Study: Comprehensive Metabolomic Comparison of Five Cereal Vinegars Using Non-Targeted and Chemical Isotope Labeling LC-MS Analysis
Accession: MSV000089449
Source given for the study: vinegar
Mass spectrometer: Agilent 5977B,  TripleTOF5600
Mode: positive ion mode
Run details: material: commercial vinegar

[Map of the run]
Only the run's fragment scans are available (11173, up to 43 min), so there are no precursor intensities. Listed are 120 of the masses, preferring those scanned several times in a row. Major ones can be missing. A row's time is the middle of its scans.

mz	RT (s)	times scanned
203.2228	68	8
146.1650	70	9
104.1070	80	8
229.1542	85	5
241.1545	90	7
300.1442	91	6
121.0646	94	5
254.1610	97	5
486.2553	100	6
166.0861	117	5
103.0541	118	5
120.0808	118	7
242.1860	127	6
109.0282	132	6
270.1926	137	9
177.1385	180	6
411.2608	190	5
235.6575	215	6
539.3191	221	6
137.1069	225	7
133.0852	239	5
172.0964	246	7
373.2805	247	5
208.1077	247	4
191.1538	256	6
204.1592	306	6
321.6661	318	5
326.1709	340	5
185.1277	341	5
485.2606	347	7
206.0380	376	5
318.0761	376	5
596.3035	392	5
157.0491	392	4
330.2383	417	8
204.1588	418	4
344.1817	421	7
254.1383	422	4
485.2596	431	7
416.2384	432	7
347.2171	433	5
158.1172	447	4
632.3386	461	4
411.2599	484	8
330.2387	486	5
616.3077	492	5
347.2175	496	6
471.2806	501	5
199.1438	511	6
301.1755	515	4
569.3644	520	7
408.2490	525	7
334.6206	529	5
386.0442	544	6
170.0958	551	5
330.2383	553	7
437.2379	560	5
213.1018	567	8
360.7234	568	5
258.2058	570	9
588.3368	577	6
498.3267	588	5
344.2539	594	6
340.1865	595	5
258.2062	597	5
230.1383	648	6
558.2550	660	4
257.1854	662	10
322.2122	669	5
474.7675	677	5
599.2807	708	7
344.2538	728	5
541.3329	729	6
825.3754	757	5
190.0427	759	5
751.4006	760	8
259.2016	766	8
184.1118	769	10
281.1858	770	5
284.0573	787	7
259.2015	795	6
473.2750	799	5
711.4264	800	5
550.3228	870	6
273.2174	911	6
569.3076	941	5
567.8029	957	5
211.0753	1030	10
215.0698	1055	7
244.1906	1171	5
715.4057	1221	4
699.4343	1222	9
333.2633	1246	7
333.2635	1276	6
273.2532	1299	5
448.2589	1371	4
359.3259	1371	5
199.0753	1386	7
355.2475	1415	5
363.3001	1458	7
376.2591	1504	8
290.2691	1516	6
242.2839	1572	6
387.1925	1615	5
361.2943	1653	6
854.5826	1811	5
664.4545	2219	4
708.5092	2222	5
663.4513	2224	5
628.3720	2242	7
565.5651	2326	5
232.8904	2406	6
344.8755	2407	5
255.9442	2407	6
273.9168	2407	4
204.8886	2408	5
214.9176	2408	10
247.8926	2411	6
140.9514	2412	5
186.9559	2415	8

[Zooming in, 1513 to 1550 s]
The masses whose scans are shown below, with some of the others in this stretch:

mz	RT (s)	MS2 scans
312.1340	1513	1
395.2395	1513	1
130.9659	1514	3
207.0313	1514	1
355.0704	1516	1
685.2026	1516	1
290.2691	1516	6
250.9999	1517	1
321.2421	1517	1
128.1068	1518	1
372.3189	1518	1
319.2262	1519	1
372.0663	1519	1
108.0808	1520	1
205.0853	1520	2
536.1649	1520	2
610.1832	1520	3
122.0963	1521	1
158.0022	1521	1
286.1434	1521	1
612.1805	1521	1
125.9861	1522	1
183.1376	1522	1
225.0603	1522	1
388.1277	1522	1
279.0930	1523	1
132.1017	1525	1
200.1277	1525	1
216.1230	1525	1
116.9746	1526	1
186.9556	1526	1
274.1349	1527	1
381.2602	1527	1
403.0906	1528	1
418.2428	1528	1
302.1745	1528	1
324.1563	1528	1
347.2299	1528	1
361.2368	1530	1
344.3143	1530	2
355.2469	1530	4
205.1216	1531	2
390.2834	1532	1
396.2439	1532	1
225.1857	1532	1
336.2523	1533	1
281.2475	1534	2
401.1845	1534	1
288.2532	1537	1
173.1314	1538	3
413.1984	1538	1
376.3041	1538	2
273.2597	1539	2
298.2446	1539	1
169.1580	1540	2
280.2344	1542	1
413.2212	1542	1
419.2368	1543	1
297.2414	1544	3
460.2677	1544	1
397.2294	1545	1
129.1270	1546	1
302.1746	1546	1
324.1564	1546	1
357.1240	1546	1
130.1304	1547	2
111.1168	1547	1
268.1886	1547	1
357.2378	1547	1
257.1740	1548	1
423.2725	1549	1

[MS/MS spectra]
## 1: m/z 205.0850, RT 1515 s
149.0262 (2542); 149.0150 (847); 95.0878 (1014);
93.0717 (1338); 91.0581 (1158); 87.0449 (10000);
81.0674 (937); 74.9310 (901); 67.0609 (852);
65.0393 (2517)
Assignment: Ion formula C12H13O3+; adduct and structure open. Confidence 0.96.
Peak assignments:
m/z 65.0393 C5H5+
m/z 87.0449 C4H7O2+

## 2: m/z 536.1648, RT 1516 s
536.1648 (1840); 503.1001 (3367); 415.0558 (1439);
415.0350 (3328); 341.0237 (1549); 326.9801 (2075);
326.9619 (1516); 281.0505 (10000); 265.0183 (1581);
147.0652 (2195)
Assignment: Reads as siloxane background ion. Confidence 0.95.

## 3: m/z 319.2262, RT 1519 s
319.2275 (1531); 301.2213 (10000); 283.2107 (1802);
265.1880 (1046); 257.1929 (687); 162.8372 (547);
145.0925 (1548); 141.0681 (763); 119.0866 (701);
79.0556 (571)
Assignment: C20H31O3+; most likely C20H30O3 as [M+H]+. No structure assigned. Some main peaks are unassigned, so the spectrum may be mixed.

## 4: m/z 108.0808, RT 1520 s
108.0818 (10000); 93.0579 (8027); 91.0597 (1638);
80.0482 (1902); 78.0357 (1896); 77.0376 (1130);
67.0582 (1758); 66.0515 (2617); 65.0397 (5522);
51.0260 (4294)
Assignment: Ion formula probably C7H10N+. The call may need more than this one scan.

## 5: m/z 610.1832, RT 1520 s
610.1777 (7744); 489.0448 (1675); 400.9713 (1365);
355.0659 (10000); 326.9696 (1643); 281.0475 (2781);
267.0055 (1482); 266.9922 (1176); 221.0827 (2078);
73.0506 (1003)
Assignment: Reads as siloxane background ion. Confidence 0.95.

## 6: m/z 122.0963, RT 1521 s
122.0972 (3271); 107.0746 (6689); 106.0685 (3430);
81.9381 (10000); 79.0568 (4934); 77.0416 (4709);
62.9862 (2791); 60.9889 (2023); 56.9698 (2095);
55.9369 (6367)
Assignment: C8H12N+; most likely C8H11N as [M+H]+. No structure assigned. Some main peaks are unassigned, so the spectrum may be mixed.

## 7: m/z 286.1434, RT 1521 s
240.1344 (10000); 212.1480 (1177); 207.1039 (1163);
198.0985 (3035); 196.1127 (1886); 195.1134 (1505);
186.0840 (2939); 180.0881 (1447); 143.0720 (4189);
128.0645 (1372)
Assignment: C17H20NO3+; most likely C17H19NO3 as [M+H]+. No structure assigned.

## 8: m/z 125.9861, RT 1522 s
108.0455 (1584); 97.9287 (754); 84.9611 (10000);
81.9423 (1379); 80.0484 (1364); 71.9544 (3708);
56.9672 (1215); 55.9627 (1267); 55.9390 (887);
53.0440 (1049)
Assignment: Reads as inorganic or metal-containing ion. Confidence 0.80.

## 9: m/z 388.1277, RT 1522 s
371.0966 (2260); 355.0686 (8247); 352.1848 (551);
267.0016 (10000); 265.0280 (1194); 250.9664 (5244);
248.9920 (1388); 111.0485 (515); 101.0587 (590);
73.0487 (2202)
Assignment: Reads as siloxane background ion. Confidence 0.95.

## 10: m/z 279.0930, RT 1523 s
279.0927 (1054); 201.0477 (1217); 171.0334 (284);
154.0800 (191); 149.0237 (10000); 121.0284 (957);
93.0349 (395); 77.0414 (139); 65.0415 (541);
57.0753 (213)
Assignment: Ion formula C18H16OP+; adduct and structure open. Some main peaks are unassigned, so the spectrum may be mixed.

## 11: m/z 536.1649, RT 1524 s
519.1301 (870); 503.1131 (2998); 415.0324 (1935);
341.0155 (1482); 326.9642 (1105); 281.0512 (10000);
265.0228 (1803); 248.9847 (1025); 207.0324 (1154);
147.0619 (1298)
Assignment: Reads as siloxane background ion. Confidence 0.95.

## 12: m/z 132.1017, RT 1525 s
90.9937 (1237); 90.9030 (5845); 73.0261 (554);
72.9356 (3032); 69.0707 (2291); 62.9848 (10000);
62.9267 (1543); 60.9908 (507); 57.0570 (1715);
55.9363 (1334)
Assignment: C6H14NO2+; most likely C6H13NO2 as [M+H]+. No structure assigned. Some main peaks are unassigned, so the spectrum may be mixed.

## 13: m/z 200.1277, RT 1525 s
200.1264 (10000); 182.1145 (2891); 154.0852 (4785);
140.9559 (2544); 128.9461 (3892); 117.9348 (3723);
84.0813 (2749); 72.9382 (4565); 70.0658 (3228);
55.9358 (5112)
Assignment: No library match. Formula: undetermined. Low-mass fragments fit 84.0813 C5H10N+, 70.0658 C4H8N+. Commonly read as 84.0813 (lysine or pipecolate immonium), 70.0658 (proline immonium), though other structures fit.

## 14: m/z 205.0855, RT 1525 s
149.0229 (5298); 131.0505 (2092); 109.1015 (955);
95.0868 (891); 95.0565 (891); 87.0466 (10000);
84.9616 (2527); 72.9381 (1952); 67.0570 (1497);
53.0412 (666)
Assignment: Ion formula probably C12H13O3+. Some main peaks are unassigned, so the spectrum may be mixed.

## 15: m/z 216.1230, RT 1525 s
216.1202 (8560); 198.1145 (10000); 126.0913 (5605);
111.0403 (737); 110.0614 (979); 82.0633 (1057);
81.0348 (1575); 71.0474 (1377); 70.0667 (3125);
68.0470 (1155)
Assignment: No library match. Formula: undetermined. Neutral losses: C6H10O4 to 70.0667.

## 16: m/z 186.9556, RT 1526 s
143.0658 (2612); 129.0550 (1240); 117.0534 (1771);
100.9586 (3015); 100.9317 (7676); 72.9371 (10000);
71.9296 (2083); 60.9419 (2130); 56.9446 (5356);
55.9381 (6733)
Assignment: Reads as inorganic or metal-containing ion. Confidence 0.80.

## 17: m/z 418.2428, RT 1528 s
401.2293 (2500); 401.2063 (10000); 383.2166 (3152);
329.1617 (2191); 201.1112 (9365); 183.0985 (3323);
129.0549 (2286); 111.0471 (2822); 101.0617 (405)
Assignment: Ion formula C20H36NO8+; adduct and structure open.

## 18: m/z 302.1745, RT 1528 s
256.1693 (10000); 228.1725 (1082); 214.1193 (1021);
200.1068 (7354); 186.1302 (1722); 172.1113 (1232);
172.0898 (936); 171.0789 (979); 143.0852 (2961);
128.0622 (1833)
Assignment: C18H24NO3+; most likely C18H23NO3 as [M+H]+. No structure assigned. Confidence 0.93. Class: Carboxylic acids and derivatives.
Peak assignments:
m/z 128.0622 C10H8+•
m/z 143.0852 C11H11+
m/z 172.1113 C12H14N+
m/z 200.1068 C13H14NO+
m/z 256.1693 C17H22NO+ loss of CH2O2

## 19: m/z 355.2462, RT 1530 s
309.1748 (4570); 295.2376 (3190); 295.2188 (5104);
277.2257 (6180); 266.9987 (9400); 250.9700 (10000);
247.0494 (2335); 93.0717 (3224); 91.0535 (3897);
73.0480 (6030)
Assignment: Ion formula probably C20H35O5+. A better scan would help confirm this. Some main peaks are unassigned, so the spectrum may be mixed.

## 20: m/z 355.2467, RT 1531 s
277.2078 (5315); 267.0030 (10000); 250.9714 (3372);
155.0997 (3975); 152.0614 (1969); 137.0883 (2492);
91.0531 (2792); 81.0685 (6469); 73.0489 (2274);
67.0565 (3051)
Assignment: Ion formula probably C20H35O5+. A better scan would help confirm this.

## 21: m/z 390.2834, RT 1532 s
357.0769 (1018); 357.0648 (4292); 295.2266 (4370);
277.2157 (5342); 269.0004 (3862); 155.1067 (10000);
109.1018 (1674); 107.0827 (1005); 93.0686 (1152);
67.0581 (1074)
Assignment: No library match. Formula candidates: C20H40NO6+ 0.20. Low-mass fragments fit 109.1018 C8H13+.

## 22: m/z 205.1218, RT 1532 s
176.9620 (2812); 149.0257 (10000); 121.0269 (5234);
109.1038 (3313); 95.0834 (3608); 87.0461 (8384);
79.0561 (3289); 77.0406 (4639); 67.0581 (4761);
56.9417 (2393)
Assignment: Ion formula probably C13H17O2+. The call may need more than this one scan. Some main peaks are unassigned, so the spectrum may be mixed.

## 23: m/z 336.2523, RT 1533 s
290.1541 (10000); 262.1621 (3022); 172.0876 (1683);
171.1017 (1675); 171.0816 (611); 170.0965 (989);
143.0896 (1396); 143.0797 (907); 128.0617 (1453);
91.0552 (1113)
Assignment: Ion formula probably C20H34NO3+. Some main peaks are unassigned, so the spectrum may be mixed.

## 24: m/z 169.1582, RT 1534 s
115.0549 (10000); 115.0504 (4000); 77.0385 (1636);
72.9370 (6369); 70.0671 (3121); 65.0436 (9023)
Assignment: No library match. Formula: undetermined.

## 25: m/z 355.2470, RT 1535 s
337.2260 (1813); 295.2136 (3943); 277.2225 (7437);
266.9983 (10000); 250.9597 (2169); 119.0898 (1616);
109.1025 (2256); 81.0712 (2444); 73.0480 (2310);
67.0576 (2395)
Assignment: Ion formula probably C20H35O5+. Some main peaks are unassigned, so the spectrum may be mixed.

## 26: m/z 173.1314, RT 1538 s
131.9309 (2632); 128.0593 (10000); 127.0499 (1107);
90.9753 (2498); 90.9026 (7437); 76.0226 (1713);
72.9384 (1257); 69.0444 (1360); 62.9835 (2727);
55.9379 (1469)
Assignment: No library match. Formula: undetermined.

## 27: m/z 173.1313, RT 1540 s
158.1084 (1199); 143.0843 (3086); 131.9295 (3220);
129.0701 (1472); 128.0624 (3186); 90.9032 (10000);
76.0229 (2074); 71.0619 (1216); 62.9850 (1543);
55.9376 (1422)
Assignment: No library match. Formula: undetermined. Low-mass fragments fit 129.0701 C10H9+.

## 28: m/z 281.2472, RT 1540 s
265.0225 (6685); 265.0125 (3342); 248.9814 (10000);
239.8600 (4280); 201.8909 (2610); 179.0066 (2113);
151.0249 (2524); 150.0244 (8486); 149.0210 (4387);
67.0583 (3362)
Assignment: Ion formula probably C18H33O2+. The call may need more than this one scan. Some main peaks are unassigned, so the spectrum may be mixed.

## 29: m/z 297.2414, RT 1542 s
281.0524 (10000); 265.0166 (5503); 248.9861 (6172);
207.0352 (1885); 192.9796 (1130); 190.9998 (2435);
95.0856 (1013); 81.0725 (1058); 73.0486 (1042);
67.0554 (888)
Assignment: Reads as siloxane background ion. Confidence 0.95.

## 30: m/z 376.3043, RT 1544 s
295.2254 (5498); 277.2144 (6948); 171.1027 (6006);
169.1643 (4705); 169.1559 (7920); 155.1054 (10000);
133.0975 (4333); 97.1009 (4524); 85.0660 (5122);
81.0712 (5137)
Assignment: C20H42NO5+; most likely C20H38O5 as [M+NH4]+. No structure assigned.

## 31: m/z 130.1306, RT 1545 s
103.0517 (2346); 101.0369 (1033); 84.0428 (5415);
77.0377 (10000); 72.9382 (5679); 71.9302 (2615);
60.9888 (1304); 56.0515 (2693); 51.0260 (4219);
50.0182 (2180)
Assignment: Ion formula probably C8H17O+. The selected precursor is its M+1 isotope peak.

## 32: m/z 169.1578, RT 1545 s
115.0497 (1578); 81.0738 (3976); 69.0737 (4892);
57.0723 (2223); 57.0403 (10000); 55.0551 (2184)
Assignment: C11H21O+; most likely C11H20O as [M+H]+. No structure assigned.

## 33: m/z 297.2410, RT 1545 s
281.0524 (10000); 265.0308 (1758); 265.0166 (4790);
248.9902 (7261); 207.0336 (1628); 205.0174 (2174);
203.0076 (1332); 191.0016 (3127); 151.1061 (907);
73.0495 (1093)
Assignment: Reads as siloxane background ion. Confidence 0.95.

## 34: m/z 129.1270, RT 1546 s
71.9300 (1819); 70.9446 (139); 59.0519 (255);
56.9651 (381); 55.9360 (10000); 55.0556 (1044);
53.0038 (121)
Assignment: C8H17O+; most likely C8H16O as [M+H]+. No structure assigned. Some main peaks are unassigned, so the spectrum may be mixed.

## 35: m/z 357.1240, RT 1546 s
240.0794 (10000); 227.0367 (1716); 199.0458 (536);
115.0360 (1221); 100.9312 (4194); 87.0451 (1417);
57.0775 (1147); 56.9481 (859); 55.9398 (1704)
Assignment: Ion formula probably C19H18FN2O4+. Confidence 0.57.
Peak assignments:
m/z 87.0451 C4H7O2+
Chance of each structure for C19H17FN2O4 [M+H]+:
CC(NC(=O)C(C)c1ccc2oc(-c3ccc(F)cc3)nc2c1)C(=O)O (in silico): 0.13
something else: 0.87

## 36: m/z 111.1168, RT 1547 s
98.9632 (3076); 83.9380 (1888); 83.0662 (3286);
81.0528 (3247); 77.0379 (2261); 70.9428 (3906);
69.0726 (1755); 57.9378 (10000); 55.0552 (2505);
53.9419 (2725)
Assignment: Ion formula probably C8H15+. This ion alone may not settle the call. Some main peaks are unassigned, so the spectrum may be mixed.

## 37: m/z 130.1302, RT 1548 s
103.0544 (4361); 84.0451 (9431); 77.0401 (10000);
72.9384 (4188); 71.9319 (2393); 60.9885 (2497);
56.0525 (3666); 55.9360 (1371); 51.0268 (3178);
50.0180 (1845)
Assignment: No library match. Formula: undetermined.

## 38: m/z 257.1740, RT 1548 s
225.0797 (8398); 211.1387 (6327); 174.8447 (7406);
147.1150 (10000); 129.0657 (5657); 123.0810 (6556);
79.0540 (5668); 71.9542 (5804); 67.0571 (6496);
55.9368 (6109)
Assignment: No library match. Formula: undetermined. Low-mass fragments fit 79.0540 C6H7+.

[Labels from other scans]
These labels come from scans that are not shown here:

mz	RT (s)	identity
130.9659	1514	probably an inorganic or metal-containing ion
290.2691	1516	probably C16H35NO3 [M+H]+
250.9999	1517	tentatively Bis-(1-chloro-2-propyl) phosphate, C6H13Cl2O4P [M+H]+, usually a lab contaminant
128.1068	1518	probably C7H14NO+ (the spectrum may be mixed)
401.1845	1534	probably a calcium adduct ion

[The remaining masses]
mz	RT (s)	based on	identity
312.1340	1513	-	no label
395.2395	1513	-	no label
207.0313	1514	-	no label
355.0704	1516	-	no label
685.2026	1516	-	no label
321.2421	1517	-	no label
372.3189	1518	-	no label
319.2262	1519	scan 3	probably C20H30O3 [M+H]+ (the spectrum may be mixed)
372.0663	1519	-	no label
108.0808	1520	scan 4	tentatively C7H10N+
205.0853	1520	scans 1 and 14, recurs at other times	C12H13O3+ (perhaps background, or a peak's tail)
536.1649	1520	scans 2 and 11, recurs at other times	probably a siloxane background ion (perhaps background, or a peak's tail)
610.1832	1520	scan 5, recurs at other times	probably a siloxane background ion (perhaps background, or a peak's tail)
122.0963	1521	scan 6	probably C8H11N [M+H]+ (the spectrum may be mixed)
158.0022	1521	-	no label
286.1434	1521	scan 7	probably C17H19NO3 [M+H]+
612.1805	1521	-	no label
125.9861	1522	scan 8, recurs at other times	probably an inorganic or metal-containing ion (perhaps background, or a peak's tail)
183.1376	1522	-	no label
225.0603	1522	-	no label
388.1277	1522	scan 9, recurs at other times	probably a siloxane background ion (perhaps background, or a peak's tail)
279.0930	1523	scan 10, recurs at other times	probably C18H16OP+ (the spectrum may be mixed) (perhaps background, or a peak's tail)
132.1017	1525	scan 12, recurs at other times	probably C6H13NO2 [M+H]+ (the spectrum may be mixed) (perhaps background, or a peak's tail)
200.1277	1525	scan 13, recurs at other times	no label (perhaps background, or a peak's tail)
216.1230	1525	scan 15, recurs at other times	no label (perhaps background, or a peak's tail)
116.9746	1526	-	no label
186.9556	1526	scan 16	probably an inorganic or metal-containing ion
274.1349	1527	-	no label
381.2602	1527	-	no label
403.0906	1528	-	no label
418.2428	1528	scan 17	probably C20H36NO8+
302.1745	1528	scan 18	probably C18H23NO3 [M+H]+
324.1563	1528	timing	probably [M+Na]+ of the molecule that gives 302.1745 (C18H23NO3)
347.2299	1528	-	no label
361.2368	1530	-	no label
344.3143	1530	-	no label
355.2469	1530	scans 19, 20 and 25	tentatively C20H35O5+ (the spectrum may be mixed)
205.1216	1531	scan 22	tentatively C13H17O2+ (the spectrum may be mixed)
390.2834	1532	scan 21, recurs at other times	no label (perhaps background, or a peak's tail)
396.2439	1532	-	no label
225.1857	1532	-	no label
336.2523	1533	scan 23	tentatively C20H34NO3+ (the spectrum may be mixed)
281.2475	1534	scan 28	tentatively C18H33O2+ (the spectrum may be mixed)
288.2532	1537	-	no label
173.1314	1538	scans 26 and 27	no label
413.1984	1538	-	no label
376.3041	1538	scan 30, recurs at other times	probably C20H38O5 [M+NH4]+ (perhaps background, or a peak's tail)
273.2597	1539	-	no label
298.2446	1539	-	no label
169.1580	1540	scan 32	probably C11H20O [M+H]+
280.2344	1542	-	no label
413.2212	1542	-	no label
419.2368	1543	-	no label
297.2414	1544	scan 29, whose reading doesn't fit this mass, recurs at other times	no label (perhaps background, or a peak's tail)
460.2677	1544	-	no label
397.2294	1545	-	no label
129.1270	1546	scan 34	probably C8H16O [M+H]+ (the spectrum may be mixed)
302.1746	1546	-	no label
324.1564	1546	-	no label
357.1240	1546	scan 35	tentatively C19H18FN2O4+
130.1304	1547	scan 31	perhaps an isotope peak of C8H17O+
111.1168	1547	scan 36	tentatively C8H15+ (the spectrum may be mixed)
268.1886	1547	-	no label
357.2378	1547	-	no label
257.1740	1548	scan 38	no label
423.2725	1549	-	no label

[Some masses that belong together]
- At 1528 s, 2 masses probably come from one molecule, C18H23NO3: 302.1745 [M+H]+ and 324.1563 [M+Na]+.